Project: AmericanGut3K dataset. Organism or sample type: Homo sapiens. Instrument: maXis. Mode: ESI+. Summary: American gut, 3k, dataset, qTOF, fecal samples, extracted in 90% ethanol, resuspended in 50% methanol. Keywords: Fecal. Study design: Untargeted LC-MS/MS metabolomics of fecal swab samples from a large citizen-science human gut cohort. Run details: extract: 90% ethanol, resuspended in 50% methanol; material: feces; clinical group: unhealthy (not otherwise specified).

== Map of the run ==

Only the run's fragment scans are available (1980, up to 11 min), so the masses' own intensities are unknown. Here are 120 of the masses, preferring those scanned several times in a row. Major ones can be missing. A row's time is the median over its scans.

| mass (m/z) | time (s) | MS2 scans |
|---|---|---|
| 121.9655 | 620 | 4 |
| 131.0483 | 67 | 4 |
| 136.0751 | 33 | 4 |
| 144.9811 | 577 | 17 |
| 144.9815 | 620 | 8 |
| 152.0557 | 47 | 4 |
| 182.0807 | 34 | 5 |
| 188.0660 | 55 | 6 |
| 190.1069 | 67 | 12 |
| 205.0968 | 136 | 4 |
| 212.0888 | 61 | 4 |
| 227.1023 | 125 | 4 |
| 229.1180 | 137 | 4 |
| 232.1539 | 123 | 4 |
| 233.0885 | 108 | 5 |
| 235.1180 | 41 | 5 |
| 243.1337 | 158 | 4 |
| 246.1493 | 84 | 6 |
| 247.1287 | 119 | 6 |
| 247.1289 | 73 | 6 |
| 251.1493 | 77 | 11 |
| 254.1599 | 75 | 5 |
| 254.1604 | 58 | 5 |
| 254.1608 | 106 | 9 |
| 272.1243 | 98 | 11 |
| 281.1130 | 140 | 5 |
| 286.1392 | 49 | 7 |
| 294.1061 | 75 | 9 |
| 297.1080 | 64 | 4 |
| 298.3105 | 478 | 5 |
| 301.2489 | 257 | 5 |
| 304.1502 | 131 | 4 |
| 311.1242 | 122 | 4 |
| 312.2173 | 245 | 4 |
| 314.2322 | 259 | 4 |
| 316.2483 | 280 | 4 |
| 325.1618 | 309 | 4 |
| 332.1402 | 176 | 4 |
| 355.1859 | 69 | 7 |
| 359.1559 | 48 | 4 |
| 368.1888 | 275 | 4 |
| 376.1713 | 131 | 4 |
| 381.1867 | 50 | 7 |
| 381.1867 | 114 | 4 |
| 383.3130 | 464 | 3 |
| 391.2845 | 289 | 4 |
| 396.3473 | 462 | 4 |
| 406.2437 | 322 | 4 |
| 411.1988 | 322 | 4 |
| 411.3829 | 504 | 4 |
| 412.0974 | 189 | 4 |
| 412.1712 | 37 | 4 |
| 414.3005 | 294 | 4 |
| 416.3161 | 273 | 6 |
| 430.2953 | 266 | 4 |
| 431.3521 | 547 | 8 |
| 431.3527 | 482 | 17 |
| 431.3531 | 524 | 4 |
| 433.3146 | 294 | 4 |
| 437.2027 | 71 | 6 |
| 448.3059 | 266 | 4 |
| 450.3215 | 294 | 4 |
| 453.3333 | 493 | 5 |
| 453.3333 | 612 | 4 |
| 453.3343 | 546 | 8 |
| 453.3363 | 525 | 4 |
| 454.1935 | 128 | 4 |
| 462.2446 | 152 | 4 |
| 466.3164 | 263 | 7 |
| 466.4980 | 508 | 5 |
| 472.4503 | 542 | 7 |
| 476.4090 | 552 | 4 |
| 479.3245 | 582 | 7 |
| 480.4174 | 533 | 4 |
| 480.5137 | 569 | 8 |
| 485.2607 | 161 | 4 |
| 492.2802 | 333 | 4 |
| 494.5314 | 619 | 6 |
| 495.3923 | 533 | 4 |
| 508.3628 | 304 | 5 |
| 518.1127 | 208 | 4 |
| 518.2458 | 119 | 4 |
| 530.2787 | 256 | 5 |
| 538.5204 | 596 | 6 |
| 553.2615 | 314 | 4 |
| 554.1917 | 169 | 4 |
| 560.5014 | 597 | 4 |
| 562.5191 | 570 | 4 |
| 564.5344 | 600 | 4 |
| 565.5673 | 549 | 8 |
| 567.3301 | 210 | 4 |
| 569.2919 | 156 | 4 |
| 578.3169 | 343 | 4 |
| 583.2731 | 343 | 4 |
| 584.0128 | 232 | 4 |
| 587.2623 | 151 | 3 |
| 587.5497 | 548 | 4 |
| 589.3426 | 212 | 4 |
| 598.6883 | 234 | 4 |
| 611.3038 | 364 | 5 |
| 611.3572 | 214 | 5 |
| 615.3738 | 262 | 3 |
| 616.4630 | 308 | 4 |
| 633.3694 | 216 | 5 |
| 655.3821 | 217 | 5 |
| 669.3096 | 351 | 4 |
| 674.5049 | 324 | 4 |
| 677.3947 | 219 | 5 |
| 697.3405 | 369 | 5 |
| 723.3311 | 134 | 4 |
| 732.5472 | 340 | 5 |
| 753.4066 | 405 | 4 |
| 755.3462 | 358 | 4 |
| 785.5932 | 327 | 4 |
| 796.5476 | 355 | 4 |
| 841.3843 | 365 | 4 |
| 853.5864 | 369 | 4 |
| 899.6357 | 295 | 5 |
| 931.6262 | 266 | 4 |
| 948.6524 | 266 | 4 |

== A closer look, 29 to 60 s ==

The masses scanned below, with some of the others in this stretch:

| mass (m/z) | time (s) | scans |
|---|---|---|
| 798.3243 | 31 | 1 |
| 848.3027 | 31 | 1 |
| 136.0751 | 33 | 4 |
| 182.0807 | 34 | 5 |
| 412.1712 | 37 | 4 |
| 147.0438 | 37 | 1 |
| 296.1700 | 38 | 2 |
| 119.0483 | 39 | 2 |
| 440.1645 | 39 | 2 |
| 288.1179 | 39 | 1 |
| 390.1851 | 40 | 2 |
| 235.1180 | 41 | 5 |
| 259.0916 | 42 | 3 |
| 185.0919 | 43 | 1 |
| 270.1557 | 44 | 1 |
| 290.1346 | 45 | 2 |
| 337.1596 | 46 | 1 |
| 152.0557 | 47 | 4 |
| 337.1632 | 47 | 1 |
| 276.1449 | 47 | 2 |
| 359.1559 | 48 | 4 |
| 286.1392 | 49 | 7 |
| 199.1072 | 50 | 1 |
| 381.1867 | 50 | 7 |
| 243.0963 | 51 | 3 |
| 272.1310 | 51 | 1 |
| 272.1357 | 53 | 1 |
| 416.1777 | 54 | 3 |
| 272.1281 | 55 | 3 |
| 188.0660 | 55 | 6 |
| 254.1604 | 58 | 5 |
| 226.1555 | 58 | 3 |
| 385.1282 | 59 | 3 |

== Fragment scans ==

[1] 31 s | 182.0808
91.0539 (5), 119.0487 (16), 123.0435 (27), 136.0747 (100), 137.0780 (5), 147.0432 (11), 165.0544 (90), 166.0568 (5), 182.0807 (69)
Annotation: C9H11NO3, seen as [M+H]+. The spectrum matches Tyrosine, NC(Cc1ccc(O)cc1)C(=O)O (MSI level 2). (Organic acids and derivatives > Carboxylic acids and derivatives).
Annotated peaks: 119.0487 C8H7O+ loss of CH5NO2; 123.0435 C7H7O2+ loss of C2H5NO; 136.0747 C8H10NO+ loss of CH2O2; 147.0432 C9H7O2+ loss of H2O + NH3; 165.0544 C9H9O3+ loss of NH3; 182.0807 C9H12NO3+ precursor

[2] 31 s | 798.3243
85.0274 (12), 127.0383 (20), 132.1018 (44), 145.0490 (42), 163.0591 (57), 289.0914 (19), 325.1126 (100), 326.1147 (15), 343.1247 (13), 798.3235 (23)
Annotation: Ion formula probably C30H56NO23+.
Annotated peaks: 85.0274 C4H5O2+; 127.0383 C6H7O3+; 132.1018 C6H14NO2+; 145.0490 C6H9O4+; 163.0591 C6H11O5+; 289.0914 C12H17O8+; 325.1126 C12H21O10+; 343.1247 C15H21NO8+•; 798.3235 C30H56NO23+ precursor

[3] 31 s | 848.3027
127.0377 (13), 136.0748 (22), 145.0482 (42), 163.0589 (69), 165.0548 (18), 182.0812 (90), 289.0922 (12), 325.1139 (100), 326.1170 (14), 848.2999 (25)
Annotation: Likely formula C33H53NO24 ([M+H]+, ion C33H54NO24+).
Annotated peaks: 127.0377 C6H7O3+; 136.0748 C8H10NO+; 145.0482 C6H9O4+; 163.0589 C6H11O5+; 165.0548 C9H9O3+; 182.0812 C9H12NO3+; 289.0922 C12H17O8+; 325.1139 C15H19NO7+•; 848.2999 C33H54NO24+ precursor

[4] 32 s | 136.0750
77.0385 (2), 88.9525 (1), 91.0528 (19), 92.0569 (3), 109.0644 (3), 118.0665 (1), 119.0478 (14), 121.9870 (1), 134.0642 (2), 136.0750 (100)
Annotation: Composition C8H10NO+; not identified further. Possibly formed in the source.
Annotated peaks: 77.0385 C6H5+ loss of C2H5NO; 91.0528 C7H7+ loss of CH3NO; 109.0644 C7H9O+ loss of HCN; 119.0478 C8H7O+ loss of NH3; 136.0750 C8H10NO+ precursor

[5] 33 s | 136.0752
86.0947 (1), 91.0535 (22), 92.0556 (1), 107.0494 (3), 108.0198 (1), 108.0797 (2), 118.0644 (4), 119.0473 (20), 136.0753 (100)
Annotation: Composition C8H10NO+; not identified further. Possibly formed in the source.
Annotated peaks: 91.0535 C7H7+ loss of CH3NO; 107.0494 C7H7O+ loss of CH3N; 108.0797 C7H10N+ loss of CO; 118.0644 C8H8N+ loss of H2O; 136.0753 C8H10NO+ precursor

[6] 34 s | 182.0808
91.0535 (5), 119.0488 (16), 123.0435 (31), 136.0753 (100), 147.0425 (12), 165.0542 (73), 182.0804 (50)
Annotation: Tyrosine, C9H11NO3, [M+H]+, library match (level 2). SMILES c1(O)ccc(CC(N)C(=O)O)cc1 Isomers are not excluded. Class: Organic acids and derivatives / Carboxylic acids and derivatives.
Annotated peaks: 91.0535 C7H7+ loss of C2H5NO3; 119.0488 C8H7O+ loss of CH5NO2; 123.0435 C7H7O2+ loss of C2H5NO; 136.0753 C8H10NO+ loss of CH2O2; 147.0425 C9H7O2+ loss of H2O + NH3; 165.0542 C9H9O3+ loss of NH3; 182.0804 C9H12NO3+ precursor

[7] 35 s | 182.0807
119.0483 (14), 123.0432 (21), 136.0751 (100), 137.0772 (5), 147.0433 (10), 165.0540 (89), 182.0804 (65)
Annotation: [M+H]+ of Tyrosine (C9H11NO3); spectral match. c1cc(CC(N)C(=O)O)ccc1O A positional isomer or stereoisomer could give the same spectrum. Belongs to Organic acids and derivatives > Carboxylic acids and derivatives.
Annotated peaks: 119.0483 C8H7O+ loss of CH5NO2; 123.0432 C7H7O2+ loss of C2H5NO; 136.0751 C8H10NO+ loss of CH2O2; 147.0433 C9H7O2+ loss of H2O + NH3; 165.0540 C9H9O3+ loss of NH3; 182.0804 C9H12NO3+ precursor

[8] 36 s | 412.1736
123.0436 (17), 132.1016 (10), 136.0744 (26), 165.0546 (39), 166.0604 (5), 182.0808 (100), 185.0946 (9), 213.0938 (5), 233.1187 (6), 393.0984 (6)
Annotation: Likely formula C18H25N3O8 ([M+H]+, ion C18H26N3O8+).
Candidates for C18H25N3O8 [M+H]+, with the chance of each: Glu-Thr-Tyr, CC(O)C(NC(=O)C(N)CCC(=O)O)C(=O)NC(Cc1ccc(O)cc1)C(=O)O 10%; none of these 90%
Annotated peaks: 123.0436 C7H7O2+; 132.1016 C6H14NO2+; 136.0744 C8H10NO+; 165.0546 C9H9O3+; 182.0808 C9H12NO3+; 185.0946 C13H13O+

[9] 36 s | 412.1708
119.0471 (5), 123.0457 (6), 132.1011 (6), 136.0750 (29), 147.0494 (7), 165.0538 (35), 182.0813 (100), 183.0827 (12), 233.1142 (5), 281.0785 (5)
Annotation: Likely formula C18H25N3O8 ([M+H]+, ion C18H26N3O8+).
Candidates for C18H25N3O8 [M+H]+, with the chance of each: Glu-Thr-Tyr, CC(O)C(NC(=O)C(N)CCC(=O)O)C(=O)NC(Cc1ccc(O)cc1)C(=O)O 10%; none of these 90%
Annotated peaks: 132.1011 C6H14NO2+; 136.0750 C8H10NO+; 165.0538 C9H9O3+; 182.0813 C9H12NO3+; 281.0785 C17H13O4+

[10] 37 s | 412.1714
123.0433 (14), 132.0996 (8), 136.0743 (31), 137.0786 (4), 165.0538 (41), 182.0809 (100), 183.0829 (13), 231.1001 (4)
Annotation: Likely formula C18H25N3O8 ([M+H]+, ion C18H26N3O8+).
Candidates for C18H25N3O8 [M+H]+, with the chance of each: Glu-Thr-Tyr, CC(O)C(NC(=O)C(N)CCC(=O)O)C(=O)NC(Cc1ccc(O)cc1)C(=O)O 10%; none of these 90%
Annotated peaks: 123.0433 C7H7O2+; 136.0743 C8H10NO+; 165.0538 C9H9O3+; 182.0809 C9H12NO3+; 231.1001 C14H15O3+

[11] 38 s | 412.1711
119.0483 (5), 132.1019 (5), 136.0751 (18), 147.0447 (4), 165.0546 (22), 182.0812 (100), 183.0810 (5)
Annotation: Likely formula C18H25N3O8 ([M+H]+, ion C18H26N3O8+).
Candidates for C18H25N3O8 [M+H]+, with the chance of each: Glu-Thr-Tyr, CC(O)C(NC(=O)C(N)CCC(=O)O)C(=O)NC(Cc1ccc(O)cc1)C(=O)O 10%; none of these 90%
Annotated peaks: 119.0483 C8H7O+; 132.1019 C6H14NO2+; 136.0751 C8H10NO+; 165.0546 C9H9O3+; 182.0812 C9H12NO3+

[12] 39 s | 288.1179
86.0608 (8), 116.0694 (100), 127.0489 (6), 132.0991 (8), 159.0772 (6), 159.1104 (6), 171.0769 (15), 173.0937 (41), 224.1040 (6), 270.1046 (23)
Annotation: Ion formula probably C11H18N3O6+.
Candidates for C11H17N3O6 [M+H]+, with the chance of each: Asp-Gly-Pro, NC(CC(=O)O)C(=O)NCC(=O)N1CCCC1C(=O)O 39%; Gly-Asp-Pro, NCC(=O)NC(CC(=O)O)C(=O)N1CCCC1C(=O)O 6%; none of these 55%
Annotated peaks: 116.0694 C5H10NO2+; 127.0489 C5H7N2O2+; 173.0937 C10H11N3+•

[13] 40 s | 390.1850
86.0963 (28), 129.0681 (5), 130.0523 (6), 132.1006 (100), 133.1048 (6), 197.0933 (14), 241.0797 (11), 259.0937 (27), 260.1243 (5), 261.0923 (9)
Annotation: Likely formula C16H27N3O8 ([M+H]+, ion C16H28N3O8+).
Annotated peaks: 86.0963 C5H12N+; 132.1006 C6H14NO2+; 197.0933 C12H11N3+•; 241.0797 C10H13N2O5+

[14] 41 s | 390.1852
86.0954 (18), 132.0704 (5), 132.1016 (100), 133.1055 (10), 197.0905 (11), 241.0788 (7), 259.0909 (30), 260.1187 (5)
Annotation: Likely formula C16H27N3O8 ([M+H]+, ion C16H28N3O8+).
Annotated peaks: 86.0954 C5H12N+; 132.1016 C6H14NO2+; 197.0905 C9H13N2O3+; 259.0909 C10H15N2O6+

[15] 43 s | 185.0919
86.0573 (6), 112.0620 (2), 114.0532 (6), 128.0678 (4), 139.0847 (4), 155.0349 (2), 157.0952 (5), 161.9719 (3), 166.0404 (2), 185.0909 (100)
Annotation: Ion formula probably C8H13N2O3+.

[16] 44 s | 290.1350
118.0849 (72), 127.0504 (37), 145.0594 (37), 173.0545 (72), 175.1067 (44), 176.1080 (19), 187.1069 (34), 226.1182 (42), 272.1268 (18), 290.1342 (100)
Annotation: Likely formula C11H19N3O6 ([M+H]+, ion C11H20N3O6+).
Candidates for C11H19N3O6 [M+H]+, with the chance of each: Asp-Gly-Val, CC(C)C(NC(=O)CNC(=O)C(N)CC(=O)O)C(=O)O 49%; none of these 51%
Annotated peaks: 118.0849 C5H12NO2+; 127.0504 C5H7N2O2+; 145.0594 C5H9N2O3+; 173.0545 C6H9N2O4+; 175.1067 C7H15N2O3+; 187.1069 C8H15N2O3+; 226.1182 C10H16N3O3+ loss of CH2O2 + H2O; 290.1342 C11H20N3O6+ precursor

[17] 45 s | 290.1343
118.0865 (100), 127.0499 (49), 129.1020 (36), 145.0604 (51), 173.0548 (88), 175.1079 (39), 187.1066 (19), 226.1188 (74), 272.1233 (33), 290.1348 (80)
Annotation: Likely formula C11H19N3O6 ([M+H]+, ion C11H20N3O6+).
Candidates for C11H19N3O6 [M+H]+, with the chance of each: Asp-Gly-Val, CC(C)C(NC(=O)CNC(=O)C(N)CC(=O)O)C(=O)O 49%; none of these 51%
Annotated peaks: 118.0865 C5H12NO2+; 127.0499 C5H7N2O2+; 129.1020 C6H13N2O+; 145.0604 C5H9N2O3+; 173.0548 C6H9N2O4+; 175.1079 C7H15N2O3+; 187.1066 C8H15N2O3+; 226.1188 C10H16N3O3+ loss of CH2O2 + H2O; 272.1233 C11H18N3O5+ loss of H2O; 290.1348 C11H20N3O6+ precursor

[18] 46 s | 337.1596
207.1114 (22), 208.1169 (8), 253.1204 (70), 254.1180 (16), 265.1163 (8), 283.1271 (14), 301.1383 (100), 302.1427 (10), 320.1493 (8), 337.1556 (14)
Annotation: Ion formula probably C13H25N2O8+. A better scan would help confirm this.
Candidates for C13H24N2O8 [M+H]+, with the chance of each: N(alpha)-formyl-N(epsilon)-fructosyllysine, O=CNC(CCCCNCC(=O)C(O)C(O)C(O)CO)C(=O)O 13%; none of these 87%
Annotated peaks: 207.1114 C11H15N2O2+; 265.1163 C13H17N2O4+; 283.1271 C13H19N2O5+ loss of 3 H2O; 301.1383 C13H21N2O6+ loss of 2 H2O; 337.1556 C13H25N2O8+ precursor

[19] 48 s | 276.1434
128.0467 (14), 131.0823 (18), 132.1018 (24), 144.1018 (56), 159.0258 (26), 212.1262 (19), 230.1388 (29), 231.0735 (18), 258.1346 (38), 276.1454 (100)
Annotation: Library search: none. No formula scored well. Precursor loses CH2O2 + H2O to 212.1262, C5H8O4 to 144.1018. Fragments with one fitting formula: 144.1018 C7H14NO2+, 132.1018 C6H14NO2+.

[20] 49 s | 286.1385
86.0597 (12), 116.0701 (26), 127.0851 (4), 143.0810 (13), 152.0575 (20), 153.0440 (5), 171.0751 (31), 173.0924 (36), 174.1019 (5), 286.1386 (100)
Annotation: Likely formula C12H19N3O5 ([M+H]+, ion C12H20N3O5+). Likely class: Carboxylic acids and derivatives.
Candidates for C12H19N3O5 [M+H]+, with the chance of each: O=C(NCC(=O)N1CCCC1C(=O)O)C1CC(O)CN1 (in silico) 11%; NCC(=O)N1CC(O)CC1C(=O)N1CCCC1C(=O)O 4%; none of these 85%
Annotated peaks: 86.0597 C4H8NO+; 116.0701 C5H10NO2+; 127.0851 C6H11N2O+; 143.0810 C6H11N2O2+; 152.0575 C7H8N2O2+•; 171.0751 C7H11N2O3+; 174.1019 C10H12N3+; 286.1386 C12H20N3O5+ precursor

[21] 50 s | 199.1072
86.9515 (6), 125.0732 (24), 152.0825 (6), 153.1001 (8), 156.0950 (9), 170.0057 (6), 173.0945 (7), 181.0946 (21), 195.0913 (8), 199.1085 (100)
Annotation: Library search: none. No formula scored well. Precursor loses CH2O2 to 153.1001.

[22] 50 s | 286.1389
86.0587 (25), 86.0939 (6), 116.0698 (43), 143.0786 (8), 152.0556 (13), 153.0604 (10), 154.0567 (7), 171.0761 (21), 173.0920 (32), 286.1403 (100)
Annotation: Likely formula C12H19N3O5 ([M+H]+, ion C12H20N3O5+). Likely class: Carboxylic acids and derivatives.
Candidates for C12H19N3O5 [M+H]+, with the chance of each: NCC(=O)N1CC(O)CC1C(=O)N1CCCC1C(=O)O 23%; O=C(NCC(=O)N1CCCC1C(=O)O)C1CC(O)CN1 (in silico) 11%; none of these 66%
Annotated peaks: 86.0587 C4H8NO+; 116.0698 C5H10NO2+; 152.0556 C4H10NO5+; 171.0761 C7H11N2O3+; 173.0920 C7H13N2O3+; 286.1403 C12H20N3O5+ precursor

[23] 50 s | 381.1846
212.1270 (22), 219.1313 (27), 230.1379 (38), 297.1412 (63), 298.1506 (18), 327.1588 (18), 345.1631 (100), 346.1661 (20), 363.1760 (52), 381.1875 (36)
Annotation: Likely formula C15H28N2O9 ([M+H]+, ion C15H29N2O9+). Likely class: Carboxylic acids and derivatives.
Annotated peaks: 212.1270 C11H18NO3+; 230.1379 C11H20NO4+; 298.1506 C14H22N2O5+•; 345.1631 C15H25N2O7+ loss of 2 H2O; 363.1760 C15H27N2O8+ loss of H2O; 381.1875 C15H29N2O9+ precursor

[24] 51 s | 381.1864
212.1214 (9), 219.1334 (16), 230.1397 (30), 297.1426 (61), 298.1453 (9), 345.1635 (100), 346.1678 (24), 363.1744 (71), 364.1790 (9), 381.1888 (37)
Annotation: Likely formula C15H28N2O9 ([M+H]+, ion C15H29N2O9+). Likely class: Carboxylic acids and derivatives.
Annotated peaks: 219.1334 C9H19N2O4+; 230.1397 C14H18N2O+•; 297.1426 C14H21N2O5+; 345.1635 C15H25N2O7+ loss of 2 H2O; 363.1744 C15H27N2O8+ loss of H2O; 381.1888 C15H29N2O9+ precursor

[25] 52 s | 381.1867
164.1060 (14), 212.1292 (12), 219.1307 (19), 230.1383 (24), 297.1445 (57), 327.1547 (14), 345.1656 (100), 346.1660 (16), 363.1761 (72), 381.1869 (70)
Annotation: Likely formula C15H28N2O9 ([M+H]+, ion C15H29N2O9+). Likely class: Carboxylic acids and derivatives.
Annotated peaks: 164.1060 C10H14NO+; 212.1292 C14H16N2+•; 230.1383 C11H20NO4+; 297.1445 C14H21N2O5+; 327.1547 C15H23N2O6+ loss of 3 H2O; 345.1656 C15H25N2O7+ loss of 2 H2O; 363.1761 C15H27N2O8+ loss of H2O; 381.1869 C15H29N2O9+ precursor

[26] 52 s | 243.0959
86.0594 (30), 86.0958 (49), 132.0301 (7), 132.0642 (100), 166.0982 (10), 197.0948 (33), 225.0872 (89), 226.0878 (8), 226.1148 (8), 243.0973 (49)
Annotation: Ion formula probably C10H15N2O5+. A better scan would help confirm this.
Candidates for C10H14N2O5 [M+H]+, with the chance of each: O=C(O)CCC1NC(=O)C2CC(O)CN2C1=O (in silico) 13%; none of these 87%
Annotated peaks: 86.0594 C4H8NO+; 86.0958 C5H12N+; 132.0642 C5H10NO3+; 225.0872 C10H13N2O4+ loss of H2O; 243.0973 C10H15N2O5+ precursor

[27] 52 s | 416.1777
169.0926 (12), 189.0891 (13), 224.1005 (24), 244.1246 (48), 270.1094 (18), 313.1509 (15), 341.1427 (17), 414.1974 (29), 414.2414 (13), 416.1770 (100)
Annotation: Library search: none. No formula scored well.

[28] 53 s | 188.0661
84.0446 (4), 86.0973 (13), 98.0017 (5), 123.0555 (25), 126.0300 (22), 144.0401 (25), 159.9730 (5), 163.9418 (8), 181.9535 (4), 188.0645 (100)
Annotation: Likely formula C6H9N3O4 ([M+H]+, ion C6H10N3O4+).

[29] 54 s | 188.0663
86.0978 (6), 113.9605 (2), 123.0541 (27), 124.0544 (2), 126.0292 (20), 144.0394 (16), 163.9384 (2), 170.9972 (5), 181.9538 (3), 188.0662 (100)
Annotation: Composition C6H10N3O4+; not identified further. A better scan would help confirm this.

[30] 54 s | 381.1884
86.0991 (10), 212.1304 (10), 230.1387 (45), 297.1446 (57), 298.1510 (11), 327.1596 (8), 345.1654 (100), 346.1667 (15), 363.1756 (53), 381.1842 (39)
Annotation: Likely formula C15H28N2O9 ([M+H]+, ion C15H29N2O9+). Likely class: Carboxylic acids and derivatives.
Annotated peaks: 230.1387 C11H20NO4+; 297.1446 C14H21N2O5+; 298.1510 C14H22N2O5+•; 345.1654 C15H25N2O7+ loss of 2 H2O; 363.1756 C15H27N2O8+ loss of H2O; 381.1842 C15H29N2O9+ precursor

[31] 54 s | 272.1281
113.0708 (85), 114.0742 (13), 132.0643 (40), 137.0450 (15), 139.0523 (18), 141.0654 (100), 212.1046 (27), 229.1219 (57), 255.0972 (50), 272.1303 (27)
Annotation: Ion formula probably C16H18NO3+. Some main peaks are unassigned, so the spectrum may be mixed.

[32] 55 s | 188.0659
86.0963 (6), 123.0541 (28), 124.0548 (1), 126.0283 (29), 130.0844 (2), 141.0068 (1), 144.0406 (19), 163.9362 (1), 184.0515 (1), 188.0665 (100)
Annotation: Likely formula C6H9N3O4 ([M+H]+, ion C6H10N3O4+). A better scan would help confirm this.
Candidates for C6H9N3O4 [M+H]+, with the chance of each: Hydroxymetronidazole, O=[N+]([O-])c1cnc(CO)n1CCO 43%; none of these 57%
Annotated peaks: 126.0283 C4H4N3O2+ loss of C2H6O2; 144.0406 C4H6N3O3+ loss of C2H4O; 188.0665 C6H10N3O4+ precursor

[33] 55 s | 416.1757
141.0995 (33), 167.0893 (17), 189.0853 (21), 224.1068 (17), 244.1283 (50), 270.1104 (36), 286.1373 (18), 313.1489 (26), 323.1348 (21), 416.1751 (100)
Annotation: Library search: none. No formula scored well.

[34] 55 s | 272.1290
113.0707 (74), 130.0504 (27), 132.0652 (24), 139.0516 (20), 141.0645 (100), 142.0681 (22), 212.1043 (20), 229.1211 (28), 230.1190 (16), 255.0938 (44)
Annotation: Ion formula probably C16H18NO3+. A better scan would help confirm this. Some main peaks are unassigned, so the spectrum may be mixed.

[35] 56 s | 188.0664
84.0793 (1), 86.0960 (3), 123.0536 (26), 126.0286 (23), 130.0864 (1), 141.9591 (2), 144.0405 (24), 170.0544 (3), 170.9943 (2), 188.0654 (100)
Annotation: Likely formula C6H9N3O4 ([M+H]+, ion C6H10N3O4+). A better scan would help confirm this.
Candidates for C6H9N3O4 [M+H]+, with the chance of each: Hydroxymetronidazole, O=[N+]([O-])c1cnc(CO)n1CCO 43%; none of these 57%
Annotated peaks: 126.0286 C4H4N3O2+ loss of C2H6O2; 144.0405 C4H6N3O3+ loss of C2H4O; 170.0544 C6H8N3O3+ loss of H2O; 188.0654 C6H10N3O4+ precursor

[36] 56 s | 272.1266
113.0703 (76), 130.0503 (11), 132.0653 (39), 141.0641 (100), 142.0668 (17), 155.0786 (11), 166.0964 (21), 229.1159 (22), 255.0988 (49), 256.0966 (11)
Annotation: Ion formula probably C16H18NO3+. A better scan would help confirm this. Some main peaks are unassigned, so the spectrum may be mixed.

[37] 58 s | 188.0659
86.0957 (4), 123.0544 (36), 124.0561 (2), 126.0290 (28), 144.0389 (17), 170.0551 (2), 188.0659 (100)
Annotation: Composition C6H10N3O4+; not identified further. Likely class: Azoles.
Annotated peaks: 126.0290 C4H4N3O2+ loss of C2H6O2; 144.0389 C4H6N3O3+ loss of C2H4O; 170.0551 C6H8N3O3+ loss of H2O; 188.0659 C6H10N3O4+ precursor

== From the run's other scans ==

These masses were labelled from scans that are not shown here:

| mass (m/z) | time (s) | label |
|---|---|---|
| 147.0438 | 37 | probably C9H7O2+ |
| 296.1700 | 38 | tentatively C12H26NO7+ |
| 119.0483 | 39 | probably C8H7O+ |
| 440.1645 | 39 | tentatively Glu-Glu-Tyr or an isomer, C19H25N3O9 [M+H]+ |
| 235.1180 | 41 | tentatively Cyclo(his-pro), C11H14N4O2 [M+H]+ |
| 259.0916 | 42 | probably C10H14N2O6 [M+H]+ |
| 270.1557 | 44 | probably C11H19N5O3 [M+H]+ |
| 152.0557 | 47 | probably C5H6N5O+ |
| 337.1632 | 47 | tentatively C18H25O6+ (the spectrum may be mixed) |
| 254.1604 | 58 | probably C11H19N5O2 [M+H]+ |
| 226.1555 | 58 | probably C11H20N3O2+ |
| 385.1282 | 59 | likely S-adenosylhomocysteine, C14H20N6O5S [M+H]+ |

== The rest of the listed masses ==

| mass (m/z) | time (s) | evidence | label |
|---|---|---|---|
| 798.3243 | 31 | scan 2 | tentatively C30H56NO23+ |
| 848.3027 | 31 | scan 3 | probably C33H53NO24 [M+H]+ |
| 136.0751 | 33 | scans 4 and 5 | C8H10NO+ |
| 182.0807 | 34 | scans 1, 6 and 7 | putatively Tyrosine, C9H11NO3 [M+H]+ |
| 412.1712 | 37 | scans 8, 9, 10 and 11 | probably C18H25N3O8 [M+H]+ |
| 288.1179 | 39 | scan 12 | tentatively C11H18N3O6+ |
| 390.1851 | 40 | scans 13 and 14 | probably C16H27N3O8 [M+H]+ |
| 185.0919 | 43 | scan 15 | tentatively C8H13N2O3+ |
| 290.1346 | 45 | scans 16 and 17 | probably C11H19N3O6 [M+H]+ |
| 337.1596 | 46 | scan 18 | tentatively C13H25N2O8+ |
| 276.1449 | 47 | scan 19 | unknown |
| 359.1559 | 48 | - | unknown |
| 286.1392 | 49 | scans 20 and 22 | probably C12H19N3O5 [M+H]+ |
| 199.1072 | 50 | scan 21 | unknown |
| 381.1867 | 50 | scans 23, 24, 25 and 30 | probably C15H28N2O9 [M+H]+ |
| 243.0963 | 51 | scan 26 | tentatively C10H15N2O5+ |
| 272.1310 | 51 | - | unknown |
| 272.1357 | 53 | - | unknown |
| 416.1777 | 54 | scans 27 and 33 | unknown |
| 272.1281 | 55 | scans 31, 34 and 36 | tentatively C16H18NO3+ (the spectrum may be mixed) |
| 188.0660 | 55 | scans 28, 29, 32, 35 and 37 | probably C6H9N3O4 [M+H]+ |